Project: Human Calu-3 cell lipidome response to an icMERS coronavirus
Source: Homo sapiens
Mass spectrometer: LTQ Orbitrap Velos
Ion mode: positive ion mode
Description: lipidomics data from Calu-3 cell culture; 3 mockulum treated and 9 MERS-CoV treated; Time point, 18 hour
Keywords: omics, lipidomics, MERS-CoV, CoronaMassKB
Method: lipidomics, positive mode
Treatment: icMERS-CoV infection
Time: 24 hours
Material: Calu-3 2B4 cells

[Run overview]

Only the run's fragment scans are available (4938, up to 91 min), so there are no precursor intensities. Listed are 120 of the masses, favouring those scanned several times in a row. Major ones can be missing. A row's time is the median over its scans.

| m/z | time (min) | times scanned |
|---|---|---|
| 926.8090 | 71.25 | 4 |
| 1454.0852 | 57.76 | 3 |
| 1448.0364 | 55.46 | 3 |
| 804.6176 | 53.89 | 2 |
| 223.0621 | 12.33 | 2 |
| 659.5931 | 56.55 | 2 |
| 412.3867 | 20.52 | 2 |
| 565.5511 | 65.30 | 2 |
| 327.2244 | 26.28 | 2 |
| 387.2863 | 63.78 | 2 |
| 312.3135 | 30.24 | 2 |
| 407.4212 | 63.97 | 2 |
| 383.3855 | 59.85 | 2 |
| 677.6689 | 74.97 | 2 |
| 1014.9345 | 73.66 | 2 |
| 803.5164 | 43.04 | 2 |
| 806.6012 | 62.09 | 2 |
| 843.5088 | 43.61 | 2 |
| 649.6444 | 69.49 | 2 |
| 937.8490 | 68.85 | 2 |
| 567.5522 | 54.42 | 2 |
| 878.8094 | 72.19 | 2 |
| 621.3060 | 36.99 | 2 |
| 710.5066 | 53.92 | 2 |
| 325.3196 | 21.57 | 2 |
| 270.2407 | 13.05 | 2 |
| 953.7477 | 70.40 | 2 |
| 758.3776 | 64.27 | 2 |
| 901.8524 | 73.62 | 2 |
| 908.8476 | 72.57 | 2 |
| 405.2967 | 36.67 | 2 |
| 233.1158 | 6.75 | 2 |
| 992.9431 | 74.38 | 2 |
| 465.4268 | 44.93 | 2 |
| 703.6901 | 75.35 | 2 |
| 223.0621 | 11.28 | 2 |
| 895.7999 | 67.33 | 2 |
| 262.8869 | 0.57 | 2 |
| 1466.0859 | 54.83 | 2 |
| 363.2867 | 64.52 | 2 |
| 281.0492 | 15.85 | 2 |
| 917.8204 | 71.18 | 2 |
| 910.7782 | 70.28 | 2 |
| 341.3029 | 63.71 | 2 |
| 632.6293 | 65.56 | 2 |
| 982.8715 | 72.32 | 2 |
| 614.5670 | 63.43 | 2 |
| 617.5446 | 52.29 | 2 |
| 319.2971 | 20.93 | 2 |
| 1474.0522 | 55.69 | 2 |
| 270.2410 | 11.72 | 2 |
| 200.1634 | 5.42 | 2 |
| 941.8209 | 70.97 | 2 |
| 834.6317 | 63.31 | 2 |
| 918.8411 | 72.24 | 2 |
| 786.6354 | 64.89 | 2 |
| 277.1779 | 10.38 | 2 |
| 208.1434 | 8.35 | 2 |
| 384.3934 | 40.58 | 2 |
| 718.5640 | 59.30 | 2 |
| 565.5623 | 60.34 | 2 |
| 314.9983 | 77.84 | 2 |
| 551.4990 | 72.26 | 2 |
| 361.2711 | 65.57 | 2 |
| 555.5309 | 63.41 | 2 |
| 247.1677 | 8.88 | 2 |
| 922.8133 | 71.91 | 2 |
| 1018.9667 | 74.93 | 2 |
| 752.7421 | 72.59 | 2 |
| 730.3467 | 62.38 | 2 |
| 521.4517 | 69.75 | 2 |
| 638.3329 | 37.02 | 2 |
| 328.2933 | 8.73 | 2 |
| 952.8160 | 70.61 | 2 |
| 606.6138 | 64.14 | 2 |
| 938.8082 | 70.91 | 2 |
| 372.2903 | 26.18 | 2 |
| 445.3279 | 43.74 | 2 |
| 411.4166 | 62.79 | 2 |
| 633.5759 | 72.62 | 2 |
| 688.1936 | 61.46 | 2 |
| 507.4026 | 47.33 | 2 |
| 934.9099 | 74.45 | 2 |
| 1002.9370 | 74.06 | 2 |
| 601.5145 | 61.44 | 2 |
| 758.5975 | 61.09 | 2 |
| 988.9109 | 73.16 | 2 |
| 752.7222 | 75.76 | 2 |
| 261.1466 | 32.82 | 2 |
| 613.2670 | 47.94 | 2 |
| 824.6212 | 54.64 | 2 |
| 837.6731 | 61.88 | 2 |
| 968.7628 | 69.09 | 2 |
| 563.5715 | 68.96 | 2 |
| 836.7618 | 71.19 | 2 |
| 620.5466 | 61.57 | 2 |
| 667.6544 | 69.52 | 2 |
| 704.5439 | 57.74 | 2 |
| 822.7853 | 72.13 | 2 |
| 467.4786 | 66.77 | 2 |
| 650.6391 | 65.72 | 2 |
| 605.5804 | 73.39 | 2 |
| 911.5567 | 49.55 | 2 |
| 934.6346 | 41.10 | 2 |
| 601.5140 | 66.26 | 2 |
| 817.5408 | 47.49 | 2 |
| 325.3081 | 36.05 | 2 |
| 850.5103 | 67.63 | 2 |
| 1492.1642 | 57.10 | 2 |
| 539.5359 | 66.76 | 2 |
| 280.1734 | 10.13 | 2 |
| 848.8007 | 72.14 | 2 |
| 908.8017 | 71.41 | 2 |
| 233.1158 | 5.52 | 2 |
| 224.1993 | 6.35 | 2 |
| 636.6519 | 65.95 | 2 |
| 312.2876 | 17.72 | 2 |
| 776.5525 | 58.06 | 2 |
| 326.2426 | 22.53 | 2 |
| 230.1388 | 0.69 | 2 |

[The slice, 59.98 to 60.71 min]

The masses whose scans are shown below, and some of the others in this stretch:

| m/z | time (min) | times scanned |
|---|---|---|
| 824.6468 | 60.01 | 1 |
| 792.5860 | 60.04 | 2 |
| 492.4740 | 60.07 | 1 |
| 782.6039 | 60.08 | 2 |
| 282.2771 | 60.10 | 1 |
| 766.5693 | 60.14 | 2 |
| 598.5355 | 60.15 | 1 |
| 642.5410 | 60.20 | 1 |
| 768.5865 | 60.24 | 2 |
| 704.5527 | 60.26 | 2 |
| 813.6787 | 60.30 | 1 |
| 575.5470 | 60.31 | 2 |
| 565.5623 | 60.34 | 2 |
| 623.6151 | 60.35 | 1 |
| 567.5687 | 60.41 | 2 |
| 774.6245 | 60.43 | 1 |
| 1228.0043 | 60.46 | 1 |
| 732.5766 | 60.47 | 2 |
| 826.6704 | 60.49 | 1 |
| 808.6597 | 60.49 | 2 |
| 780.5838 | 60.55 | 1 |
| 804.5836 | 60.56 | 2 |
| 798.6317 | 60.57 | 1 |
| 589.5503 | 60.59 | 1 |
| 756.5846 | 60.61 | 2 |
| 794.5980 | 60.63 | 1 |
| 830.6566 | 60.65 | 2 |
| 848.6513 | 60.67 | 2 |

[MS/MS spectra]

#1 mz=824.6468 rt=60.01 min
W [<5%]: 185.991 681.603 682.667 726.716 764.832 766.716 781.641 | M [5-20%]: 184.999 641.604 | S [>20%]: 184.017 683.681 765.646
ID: Ion formula C48H91NO7P+; adduct and structure open. This scan alone may not settle the call.

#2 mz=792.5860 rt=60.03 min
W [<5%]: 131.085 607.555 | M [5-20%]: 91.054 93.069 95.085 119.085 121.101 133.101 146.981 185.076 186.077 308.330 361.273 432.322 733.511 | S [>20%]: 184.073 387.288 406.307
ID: Ion formula probably C46H83NO7P+. Estimated probability 0.80. Likely class: Glycerophospholipids.
Fragment ions: 432.322: C23H47NO4P+; 406.307: C21H45NO4P+; 387.288: C25H39O3+; 361.273: C23H37O3+; 308.330: C21H42N+; 184.073: C5H15NO4P+; 133.101: C10H13+; 131.085: C10H11+; 121.101: C9H13+; 119.085: C9H11+; 95.085: C7H11+; 93.069: C7H9+; 91.054: C7H7+

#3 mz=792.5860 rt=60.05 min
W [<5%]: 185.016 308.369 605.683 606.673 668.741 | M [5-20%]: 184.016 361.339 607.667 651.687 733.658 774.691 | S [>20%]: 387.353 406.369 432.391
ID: Ion formula probably C46H83NO7P+. This scan alone may not settle the call.

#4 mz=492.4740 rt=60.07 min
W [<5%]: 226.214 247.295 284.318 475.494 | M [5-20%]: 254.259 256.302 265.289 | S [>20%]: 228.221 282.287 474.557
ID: Ion formula C32H62NO2+; adduct and structure open. This scan alone may not settle the call. Much of the strong signal is not assigned to this ion.

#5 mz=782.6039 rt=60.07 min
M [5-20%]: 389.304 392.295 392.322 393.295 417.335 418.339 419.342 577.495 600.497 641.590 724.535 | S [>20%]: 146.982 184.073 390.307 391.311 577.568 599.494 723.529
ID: Ion formula probably C45H85NO7P+. This scan alone may not settle the call. Estimated probability 0.68.
Fragment ions: 723.529: C42H76O7P+; 577.568: C42H73+; 577.495: C33H70O5P+; 417.335: C27H45O3+; 389.304: C25H41O3+; 184.073: C5H15NO4P+

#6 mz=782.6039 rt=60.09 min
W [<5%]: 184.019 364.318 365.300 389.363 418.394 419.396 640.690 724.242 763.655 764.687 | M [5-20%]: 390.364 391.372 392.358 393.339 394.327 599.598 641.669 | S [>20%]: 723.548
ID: Ion formula probably C45H85NO7P+. This scan alone may not settle the call. Much of the strong signal is not assigned to this ion.

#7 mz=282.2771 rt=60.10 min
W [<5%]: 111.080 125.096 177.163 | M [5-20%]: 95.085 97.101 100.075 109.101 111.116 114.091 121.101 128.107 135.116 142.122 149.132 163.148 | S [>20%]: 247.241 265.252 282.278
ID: A weak lead: FA 18:1 amide, C18H35NO, [M+H]+. Estimated probability 0.61.
Fragment ions: 282.278: C18H36NO+ precursor; 265.252: C18H33O+; 247.241: C18H31+; 149.132: C11H17+; 142.122: C8H16NO+; 135.116: C10H15+; 128.107: C7H14NO+; 125.096: C8H13O+; 121.101: C9H13+; 114.091: C6H12NO+; 111.116: C8H15+; 111.080: C7H11O+; 109.101: C8H13+; 100.075: C5H10NO+; 97.101: C7H13+; 95.085: C7H11+

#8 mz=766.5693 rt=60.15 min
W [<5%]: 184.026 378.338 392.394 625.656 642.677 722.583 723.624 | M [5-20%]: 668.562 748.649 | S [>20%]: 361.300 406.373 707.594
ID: Ion formula probably C44H81NO7P+. This scan alone may not settle the call.

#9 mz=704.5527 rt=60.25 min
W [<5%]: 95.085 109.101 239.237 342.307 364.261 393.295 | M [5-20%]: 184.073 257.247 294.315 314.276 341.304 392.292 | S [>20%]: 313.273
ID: Lipid PE O-34:1 (C39H78NO7P, [M+H]+); chains and positions are not fixed. Estimated probability 0.95.
Fragment ions: 392.292: C20H43NO4P+; 341.304: C21H41O3+; 313.273: C19H37O3+; 294.315: C20H40N+; 257.247: C16H33O2+; 184.073: C5H15NO4P+

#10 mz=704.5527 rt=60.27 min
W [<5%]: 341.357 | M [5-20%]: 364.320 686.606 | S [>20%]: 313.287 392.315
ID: Ion formula C39H79NO7P+; adduct and structure open. This scan alone may not settle the call.

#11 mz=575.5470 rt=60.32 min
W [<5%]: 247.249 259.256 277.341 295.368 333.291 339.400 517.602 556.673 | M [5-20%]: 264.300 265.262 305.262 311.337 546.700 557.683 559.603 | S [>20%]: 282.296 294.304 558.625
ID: Ion formula C37H71N2O2+; adduct and structure open. This scan alone may not settle the call. Much of the strong signal is not assigned to this ion.

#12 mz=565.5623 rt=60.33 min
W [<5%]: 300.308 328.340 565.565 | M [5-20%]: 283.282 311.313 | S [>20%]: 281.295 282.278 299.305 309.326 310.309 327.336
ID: Likely N-[2-(hexadecanoylamino)ethyl]octadecanamide, CCCCCCCCCCCCCCCCCC(=O)NCCNC(=O)CCCCCCCCCCCCCCC or a close isomer (C36H72N2O2, [M+H]+). Estimated probability 0.73. Likely class: Fatty Acyls.
Fragment ions: 565.565: C36H73N2O2+ precursor; 327.336: C20H43N2O+; 310.309: C20H40NO+; 309.326: C20H41N2+; 299.305: C18H39N2O+; 282.278: C18H36NO+; 281.295: C18H37N2+

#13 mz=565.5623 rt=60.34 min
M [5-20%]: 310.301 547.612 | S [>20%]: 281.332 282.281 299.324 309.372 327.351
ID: Ion formula C36H73N2O2+; adduct and structure open. This scan alone may not settle the call. Much of the strong signal is not assigned to this ion.

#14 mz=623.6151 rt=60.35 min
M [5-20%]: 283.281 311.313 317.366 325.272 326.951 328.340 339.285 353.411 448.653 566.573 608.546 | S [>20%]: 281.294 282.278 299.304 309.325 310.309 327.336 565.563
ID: Ion formula probably C38H79N4O2+. This scan alone may not settle the call. Estimated probability 0.72.
Fragment ions: 565.563: C36H73N2O2+; 327.336: C20H43N2O+; 310.309: C20H40NO+; 309.325: C20H41N2+; 299.304: C18H39N2O+; 282.278: C18H36NO+; 281.294: C18H37N2+
Candidates for C38H78N4O2 [M+H]+, with the chance of each: CCCCCCCCCCCCCCCC(=O)NCCNCCNCCNC(=O)CCCCCCCCCCCCCCC (0.27); none of these (0.73)

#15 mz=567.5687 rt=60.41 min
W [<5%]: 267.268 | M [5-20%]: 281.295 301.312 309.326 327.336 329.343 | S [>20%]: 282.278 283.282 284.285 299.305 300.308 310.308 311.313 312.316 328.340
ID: Ion formula C36H73N2O2+; adduct and structure open. What was isolated is the M+2 isotope of that ion.

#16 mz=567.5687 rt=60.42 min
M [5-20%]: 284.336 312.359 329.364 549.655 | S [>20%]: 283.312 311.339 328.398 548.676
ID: Ion formula probably C36H73N2O2+. What was isolated is the M+2 isotope of that ion.

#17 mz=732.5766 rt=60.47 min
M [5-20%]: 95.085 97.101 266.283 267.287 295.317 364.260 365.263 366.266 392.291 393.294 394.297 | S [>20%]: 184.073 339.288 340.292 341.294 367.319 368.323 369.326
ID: Small ions: 97.101 C7H13+, 95.085 C7H11+.

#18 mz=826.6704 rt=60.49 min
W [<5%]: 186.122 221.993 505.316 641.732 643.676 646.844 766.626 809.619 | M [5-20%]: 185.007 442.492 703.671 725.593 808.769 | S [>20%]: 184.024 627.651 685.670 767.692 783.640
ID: Ion formula probably C48H92NO9+. This scan alone may not settle the call.

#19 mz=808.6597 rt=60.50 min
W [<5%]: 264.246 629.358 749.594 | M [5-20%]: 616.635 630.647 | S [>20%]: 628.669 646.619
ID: Ion formula C48H90NO8+; adduct and structure open. This scan alone may not settle the call.

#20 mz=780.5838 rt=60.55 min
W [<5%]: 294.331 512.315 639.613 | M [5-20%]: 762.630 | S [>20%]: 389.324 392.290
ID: Ion formula probably C45H83NO7P+. Estimated probability 0.82.
Fragment ions: 392.290: C20H43NO4P+

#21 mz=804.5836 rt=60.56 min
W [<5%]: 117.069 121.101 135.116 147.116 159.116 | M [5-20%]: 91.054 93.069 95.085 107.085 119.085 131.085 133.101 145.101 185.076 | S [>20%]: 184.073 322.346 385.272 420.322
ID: Ion formula C47H83NO7P+; adduct and structure open. Estimated probability 1.00. Likely class: Glycerophospholipids.
Fragment ions: 420.322: C22H47NO4P+; 385.272: C25H37O3+; 322.346: C22H44N+; 184.073: C5H15NO4P+; 147.116: C11H15+; 145.101: C11H13+; 133.101: C10H13+; 131.085: C10H11+; 121.101: C9H13+; 119.085: C9H11+; 117.069: C9H9+; 107.085: C8H11+; 95.085: C7H11+; 93.069: C7H9+; 91.054: C7H7+

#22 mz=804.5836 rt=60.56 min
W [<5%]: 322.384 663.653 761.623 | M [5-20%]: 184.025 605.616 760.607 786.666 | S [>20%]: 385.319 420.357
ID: Ion formula C47H83NO7P+; adduct and structure open. Estimated probability 0.98. Likely class: Glycerophospholipids. This scan alone may not settle the call.
Fragment ions: 420.357: C23H51NO3P+

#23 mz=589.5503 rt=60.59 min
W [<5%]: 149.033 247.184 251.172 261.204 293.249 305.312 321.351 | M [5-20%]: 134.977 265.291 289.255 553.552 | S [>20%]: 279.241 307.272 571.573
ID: Ion formula C39H73O3+; adduct and structure open. This scan alone may not settle the call.

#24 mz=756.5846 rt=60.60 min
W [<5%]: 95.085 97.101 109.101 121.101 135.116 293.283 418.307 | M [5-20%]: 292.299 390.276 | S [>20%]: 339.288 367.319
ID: Ion formula C43H83NO7P+; adduct and structure open. Estimated probability 0.99. Likely class: Glycerophospholipids.
Fragment ions: 418.307: C22H45NO4P+; 390.276: C20H41NO4P+; 367.319: C23H43O3+; 339.288: C21H39O3+; 292.299: C20H38N+

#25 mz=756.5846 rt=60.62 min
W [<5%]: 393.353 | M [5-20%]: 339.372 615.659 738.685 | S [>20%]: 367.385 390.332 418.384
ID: Ion formula probably C43H83NO7P+. This scan alone may not settle the call.

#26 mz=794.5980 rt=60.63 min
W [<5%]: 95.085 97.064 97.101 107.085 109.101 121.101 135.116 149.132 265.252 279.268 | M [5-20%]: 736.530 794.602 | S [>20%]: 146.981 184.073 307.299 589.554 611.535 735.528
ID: A weak lead: PC O-36:2, C44H86NO7P, [M+Na]+. Estimated probability 0.66.
Fragment ions: 794.602: C44H86NNaO7P+ precursor; 735.528: C41H77NaO7P+; 307.299: C21H39O+; 279.268: C19H35O+; 146.981: C2H5NaO4P+; 135.116: C10H15+; 121.101: C9H13+; 95.085: C7H11+

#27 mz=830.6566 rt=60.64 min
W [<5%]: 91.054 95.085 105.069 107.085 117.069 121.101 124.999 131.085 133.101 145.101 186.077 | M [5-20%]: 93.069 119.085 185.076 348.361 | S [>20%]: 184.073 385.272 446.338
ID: phosphatidylcholine; PC 39:1; C47H92NO8P; [M+H]+.
Fragment ions: 446.338: C24H49NO4P+; 385.272: C25H37O3+; 348.361: C24H46N+; 184.073: C5H15NO4P+; 131.085: C10H11+; 119.085: C9H11+; 105.069: C8H9+; 93.069: C7H9+; 91.054: C7H7+

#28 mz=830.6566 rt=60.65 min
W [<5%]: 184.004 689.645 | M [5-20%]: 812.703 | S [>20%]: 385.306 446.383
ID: Ion C47H93NO8P+, likely [M+H]+ of C47H92NO8P; structure open. Estimated probability 0.86. Likely class: Glycerophospholipids.
Fragment ions: 446.383: C25H52NO5+

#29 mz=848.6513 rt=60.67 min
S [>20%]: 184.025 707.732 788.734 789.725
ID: Ion formula probably C48H91NNaO9+. This scan alone may not settle the call.

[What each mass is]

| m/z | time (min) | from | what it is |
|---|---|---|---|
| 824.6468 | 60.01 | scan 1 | probably C48H91NO7P+ |
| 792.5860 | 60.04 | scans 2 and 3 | tentatively C46H83NO7P+ |
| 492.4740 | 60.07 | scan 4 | probably C32H62NO2+ (the spectrum may be mixed) |
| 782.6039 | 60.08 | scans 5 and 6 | tentatively C45H85NO7P+ |
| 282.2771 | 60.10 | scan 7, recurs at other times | tentatively FA 18:1 amide, C18H35NO [M+H]+, usually a lab contaminant (perhaps background, or a peak's tail) |
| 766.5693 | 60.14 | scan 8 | tentatively C44H81NO7P+ |
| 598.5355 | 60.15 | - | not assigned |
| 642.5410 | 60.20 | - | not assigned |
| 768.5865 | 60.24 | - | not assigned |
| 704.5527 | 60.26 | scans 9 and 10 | PE O-34:1, C39H78NO7P [M+H]+ |
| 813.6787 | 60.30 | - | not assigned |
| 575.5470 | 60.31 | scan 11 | probably C37H71N2O2+ (the spectrum may be mixed) |
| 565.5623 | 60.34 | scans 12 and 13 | likely N-[2-(hexadecanoylamino)ethyl]octadecanamide or an isomer, C36H72N2O2 [M+H]+, usually a lab contaminant |
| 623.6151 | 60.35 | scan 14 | tentatively C38H79N4O2+ |
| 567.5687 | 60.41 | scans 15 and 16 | perhaps an isotope peak of C36H73N2O2+ |
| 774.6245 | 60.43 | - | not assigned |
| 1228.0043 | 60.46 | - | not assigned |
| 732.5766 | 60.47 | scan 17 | not assigned |
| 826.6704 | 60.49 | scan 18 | tentatively C48H92NO9+ |
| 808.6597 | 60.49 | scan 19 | probably C48H90NO8+ |
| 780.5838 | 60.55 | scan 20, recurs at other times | tentatively C45H83NO7P+ (perhaps background, or a peak's tail) |
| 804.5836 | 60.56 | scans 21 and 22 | C47H83NO7P+ |
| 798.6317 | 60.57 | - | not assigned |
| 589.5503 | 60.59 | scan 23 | probably C39H73O3+ |
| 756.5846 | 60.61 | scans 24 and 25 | C43H83NO7P+ |
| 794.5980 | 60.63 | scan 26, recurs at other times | tentatively PC O-36:2, C44H86NO7P [M+Na]+ (perhaps background, or a peak's tail) |
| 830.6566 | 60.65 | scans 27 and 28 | PC 39:1, C47H92NO8P [M+H]+ |
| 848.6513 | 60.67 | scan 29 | tentatively C48H91NNaO9+ |